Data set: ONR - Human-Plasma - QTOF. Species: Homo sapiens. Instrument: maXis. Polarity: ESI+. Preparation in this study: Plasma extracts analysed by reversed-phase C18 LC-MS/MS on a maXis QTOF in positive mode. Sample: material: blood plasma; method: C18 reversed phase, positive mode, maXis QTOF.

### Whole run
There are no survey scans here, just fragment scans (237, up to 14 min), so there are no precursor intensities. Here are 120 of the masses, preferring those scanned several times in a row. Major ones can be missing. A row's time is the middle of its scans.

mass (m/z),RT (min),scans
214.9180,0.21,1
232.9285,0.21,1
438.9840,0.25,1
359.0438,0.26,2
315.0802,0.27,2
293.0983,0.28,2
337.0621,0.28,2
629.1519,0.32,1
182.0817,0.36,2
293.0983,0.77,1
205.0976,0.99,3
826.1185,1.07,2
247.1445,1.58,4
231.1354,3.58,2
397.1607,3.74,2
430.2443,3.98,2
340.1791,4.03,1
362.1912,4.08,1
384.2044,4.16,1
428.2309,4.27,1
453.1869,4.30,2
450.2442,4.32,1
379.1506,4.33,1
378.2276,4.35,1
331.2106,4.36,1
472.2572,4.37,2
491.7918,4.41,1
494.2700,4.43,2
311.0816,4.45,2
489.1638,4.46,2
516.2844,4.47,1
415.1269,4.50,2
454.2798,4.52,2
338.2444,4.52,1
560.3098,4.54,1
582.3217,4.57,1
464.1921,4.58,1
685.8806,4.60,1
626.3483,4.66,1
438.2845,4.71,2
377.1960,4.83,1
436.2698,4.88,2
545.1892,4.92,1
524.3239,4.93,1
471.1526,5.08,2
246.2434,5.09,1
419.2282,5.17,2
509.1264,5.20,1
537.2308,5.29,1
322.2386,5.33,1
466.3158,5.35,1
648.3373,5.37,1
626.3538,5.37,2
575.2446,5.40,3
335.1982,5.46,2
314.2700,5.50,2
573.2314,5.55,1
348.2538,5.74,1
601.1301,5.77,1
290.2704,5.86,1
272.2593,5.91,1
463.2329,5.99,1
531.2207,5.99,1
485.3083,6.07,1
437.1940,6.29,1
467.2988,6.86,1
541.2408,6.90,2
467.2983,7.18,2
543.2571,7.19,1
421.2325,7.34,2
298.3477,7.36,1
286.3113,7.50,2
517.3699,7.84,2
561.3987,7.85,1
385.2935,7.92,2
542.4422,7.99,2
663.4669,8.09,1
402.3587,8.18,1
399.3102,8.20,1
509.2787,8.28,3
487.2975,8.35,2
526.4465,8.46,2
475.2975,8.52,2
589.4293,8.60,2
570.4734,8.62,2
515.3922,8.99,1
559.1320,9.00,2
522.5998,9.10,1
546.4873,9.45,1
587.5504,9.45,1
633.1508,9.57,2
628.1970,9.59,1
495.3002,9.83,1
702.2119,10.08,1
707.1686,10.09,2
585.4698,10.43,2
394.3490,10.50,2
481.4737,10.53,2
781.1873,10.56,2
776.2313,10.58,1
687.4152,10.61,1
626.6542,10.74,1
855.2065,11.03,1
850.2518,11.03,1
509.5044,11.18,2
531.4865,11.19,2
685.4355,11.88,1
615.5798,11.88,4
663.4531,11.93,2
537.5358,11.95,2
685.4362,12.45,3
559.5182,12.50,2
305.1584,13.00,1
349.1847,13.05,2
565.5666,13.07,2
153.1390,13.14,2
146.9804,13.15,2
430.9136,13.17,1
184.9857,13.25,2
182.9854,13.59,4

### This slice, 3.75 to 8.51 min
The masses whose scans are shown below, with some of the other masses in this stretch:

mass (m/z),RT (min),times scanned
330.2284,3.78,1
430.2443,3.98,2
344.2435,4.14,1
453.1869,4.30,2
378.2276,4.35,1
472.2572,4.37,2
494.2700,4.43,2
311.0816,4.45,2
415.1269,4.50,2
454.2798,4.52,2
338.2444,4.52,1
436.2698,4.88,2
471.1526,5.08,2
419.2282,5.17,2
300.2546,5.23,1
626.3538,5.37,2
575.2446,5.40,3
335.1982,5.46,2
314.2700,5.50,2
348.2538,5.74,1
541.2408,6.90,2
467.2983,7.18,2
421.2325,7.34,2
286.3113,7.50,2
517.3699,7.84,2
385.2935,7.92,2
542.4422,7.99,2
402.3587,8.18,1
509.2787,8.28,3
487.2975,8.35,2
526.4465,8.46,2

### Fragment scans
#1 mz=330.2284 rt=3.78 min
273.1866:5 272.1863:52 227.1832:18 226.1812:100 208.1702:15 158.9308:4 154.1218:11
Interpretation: Ion formula probably C17H32NO5+. Confidence 0.84.
Assigned peaks: m/z 208.1702 C13H22NO+ (C4H10O4 lost); m/z 226.1812 C13H24NO2+ (C4H8O3 lost); m/z 272.1863 C14H26NO4+ (C3H6O lost)

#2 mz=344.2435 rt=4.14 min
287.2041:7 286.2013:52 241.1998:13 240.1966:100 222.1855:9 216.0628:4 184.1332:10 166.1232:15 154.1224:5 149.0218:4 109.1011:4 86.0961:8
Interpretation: Ion formula probably C18H34NO5+. Confidence 0.79.
Assigned peaks: m/z 86.0961 C5H12N+; m/z 109.1011 C8H13+; m/z 154.1224 C9H16NO+ (C9H18O4 lost); m/z 166.1232 C10H16NO+ (C8H18O4 lost); m/z 184.1332 C10H18NO2+ (C8H16O3 lost); m/z 222.1855 C14H24NO+ (C4H10O4 lost); m/z 240.1966 C14H26NO2+ (C4H8O3 lost); m/z 286.2013 C15H28NO4+ (C3H6O lost)

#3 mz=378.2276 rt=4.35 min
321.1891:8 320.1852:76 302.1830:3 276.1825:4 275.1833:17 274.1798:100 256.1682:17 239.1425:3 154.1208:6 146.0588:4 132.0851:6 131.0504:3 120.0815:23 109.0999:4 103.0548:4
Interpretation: C21H32NO5+; most likely C21H31NO5 as [M+H]+. No structure assigned. Confidence 0.85. Class: Carboxylic acids and derivatives.
Assigned peaks: m/z 103.0548 C8H7+; m/z 120.0815 C8H10N+; m/z 274.1798 C17H24NO2+ (C4H8O3 lost); m/z 320.1852 C18H26NO4+ (C3H6O lost)

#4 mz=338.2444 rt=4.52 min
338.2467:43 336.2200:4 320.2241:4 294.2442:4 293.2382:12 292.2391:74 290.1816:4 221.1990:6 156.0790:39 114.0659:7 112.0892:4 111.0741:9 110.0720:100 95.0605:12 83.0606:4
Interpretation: C18H32N3O3+; most likely C18H31N3O3 as [M+H]+. No structure assigned. Confidence 0.95. Class: Carboxylic acids and derivatives.
Assigned peaks: m/z 95.0605 C5H7N2+; m/z 110.0720 C5H8N3+; m/z 114.0659 C4H8N3O+; m/z 292.2391 C17H30N3O+ (CH2O2 lost); m/z 338.2467 C18H32N3O3+ (precursor)
Ranked candidates for C18H31N3O3 [M+H]+: 2-(dodecanoylamino)-3-(1H-imidazol-5-yl)propanoic acid, CCCCCCCCCCCC(=O)NC(Cc1cnc[nH]1)C(=O)O: 0.26; not listed: 0.74

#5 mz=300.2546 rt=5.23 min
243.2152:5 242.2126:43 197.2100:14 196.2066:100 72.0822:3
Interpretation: C17H34NO3+; most likely C17H33NO3 as [M+H]+. No structure assigned. Confidence 0.96. Class: Carboxylic acids and derivatives.
Assigned peaks: m/z 196.2066 C13H26N+ (C4H8O3 lost); m/z 242.2126 C14H28NO2+ (C3H6O lost)

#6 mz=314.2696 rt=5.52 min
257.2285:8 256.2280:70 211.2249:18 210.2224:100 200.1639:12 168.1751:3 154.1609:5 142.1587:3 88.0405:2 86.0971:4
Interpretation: Ion formula probably C18H36NO3+. Confidence 0.74.
Assigned peaks: m/z 86.0971 C5H12N+; m/z 210.2224 C14H28N+ (C4H8O3 lost); m/z 256.2280 C15H30NO2+ (C3H6O lost)

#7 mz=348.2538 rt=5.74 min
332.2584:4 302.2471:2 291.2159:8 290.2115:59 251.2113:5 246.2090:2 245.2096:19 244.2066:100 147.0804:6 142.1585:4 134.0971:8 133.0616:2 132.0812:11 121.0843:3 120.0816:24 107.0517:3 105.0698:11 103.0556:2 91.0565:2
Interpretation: Composition C21H34NO3+; not identified further. Confidence 0.95.
Assigned peaks: m/z 105.0698 C8H9+; m/z 120.0816 C8H10N+; m/z 132.0812 C9H10N+; m/z 134.0971 C9H12N+; m/z 147.0804 C10H11O+; m/z 244.2066 C17H26N+ (C4H8O3 lost); m/z 290.2115 C18H28NO2+ (C3H6O lost)

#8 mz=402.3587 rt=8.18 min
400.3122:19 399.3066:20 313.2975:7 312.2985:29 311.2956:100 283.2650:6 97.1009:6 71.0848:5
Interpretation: Composition C23H48NO4+; not identified further. Confidence 0.92.
Assigned peaks: m/z 71.0848 C5H11+; m/z 97.1009 C7H13+; m/z 283.2650 C18H35O2+ (C5H13NO2 lost); m/z 311.2956 C20H39O2+ (C3H9NO2 lost)

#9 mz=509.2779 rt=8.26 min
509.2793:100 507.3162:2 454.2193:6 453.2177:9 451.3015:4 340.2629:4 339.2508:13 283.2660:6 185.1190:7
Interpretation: Ion formula probably C29H43NaO4P+. This ion alone may not settle the call.

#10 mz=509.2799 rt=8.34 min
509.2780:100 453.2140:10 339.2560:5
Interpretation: Ion formula probably C29H43NaO4P+. This ion alone may not settle the call.

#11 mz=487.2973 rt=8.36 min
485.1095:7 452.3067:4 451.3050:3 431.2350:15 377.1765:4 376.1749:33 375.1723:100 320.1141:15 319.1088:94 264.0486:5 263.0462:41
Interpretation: [M+H]+ of C29H43O4P; best candidate, uncertain: CC(C)(C)c1cc2c(c(C(C)(C)C)c1)OP(=O)(O)Oc1c(cc(C(C)(C)C)cc1C(C)(C)C)C2.

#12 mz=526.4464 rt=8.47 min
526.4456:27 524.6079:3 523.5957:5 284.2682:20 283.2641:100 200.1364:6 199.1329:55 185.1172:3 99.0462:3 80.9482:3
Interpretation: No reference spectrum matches. Candidate ion formulas, none certain: C31H60NO5+ 0.48.

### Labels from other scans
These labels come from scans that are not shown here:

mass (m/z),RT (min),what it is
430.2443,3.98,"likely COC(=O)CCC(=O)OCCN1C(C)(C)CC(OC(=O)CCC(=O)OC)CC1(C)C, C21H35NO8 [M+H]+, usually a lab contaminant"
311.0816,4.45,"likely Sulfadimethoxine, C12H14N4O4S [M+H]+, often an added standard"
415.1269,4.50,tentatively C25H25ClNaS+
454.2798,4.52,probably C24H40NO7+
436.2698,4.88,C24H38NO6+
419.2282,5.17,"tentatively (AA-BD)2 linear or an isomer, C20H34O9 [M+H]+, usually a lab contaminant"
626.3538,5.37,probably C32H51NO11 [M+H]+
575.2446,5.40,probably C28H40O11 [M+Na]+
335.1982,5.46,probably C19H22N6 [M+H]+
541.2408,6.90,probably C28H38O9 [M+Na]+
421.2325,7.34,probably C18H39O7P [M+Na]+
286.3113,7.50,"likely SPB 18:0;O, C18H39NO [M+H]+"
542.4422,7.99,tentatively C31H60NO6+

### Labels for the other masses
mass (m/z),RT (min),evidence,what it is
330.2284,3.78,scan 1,tentatively C17H32NO5+
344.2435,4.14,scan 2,tentatively C18H34NO5+
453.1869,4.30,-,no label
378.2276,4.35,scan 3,probably C21H31NO5 [M+H]+
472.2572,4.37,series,"probably an ethoxylated polymer, one of a series with steps of C2H4O"
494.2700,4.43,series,"probably an ethoxylated polymer, one of a series with steps of C2H4O"
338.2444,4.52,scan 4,probably C18H31N3O3 [M+H]+
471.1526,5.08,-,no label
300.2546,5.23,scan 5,probably C17H33NO3 [M+H]+
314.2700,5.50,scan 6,tentatively C18H36NO3+
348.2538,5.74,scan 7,C21H34NO3+
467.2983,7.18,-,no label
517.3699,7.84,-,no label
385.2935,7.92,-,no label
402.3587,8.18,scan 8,C23H48NO4+
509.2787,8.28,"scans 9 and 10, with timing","probably [M+Na]+ of the molecule that gives 487.2975 (C29H43O4P), usually a lab contaminant"
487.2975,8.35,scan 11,"tentatively CC(C)(C)c1cc2c(c(C(C)(C)C)c1)OP(=O)(O)Oc1c(cc(C(C)(C)C)cc1C(C)(C)C)C2, C29H43O4P [M+H]+, usually a lab contaminant"
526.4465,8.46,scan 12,no label

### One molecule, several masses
- At 8.35 min, 2 masses probably come from one molecule, tentatively CC(C)(C)c1cc2c(c(C(C)(C)C)c1)OP(=O)(O)Oc1c(cc(C(C)(C)C)cc1C(C)(C)C)C2 (C29H43O4P), usually a lab contaminant: 487.2975 [M+H]+ and 509.2787 [M+Na]+.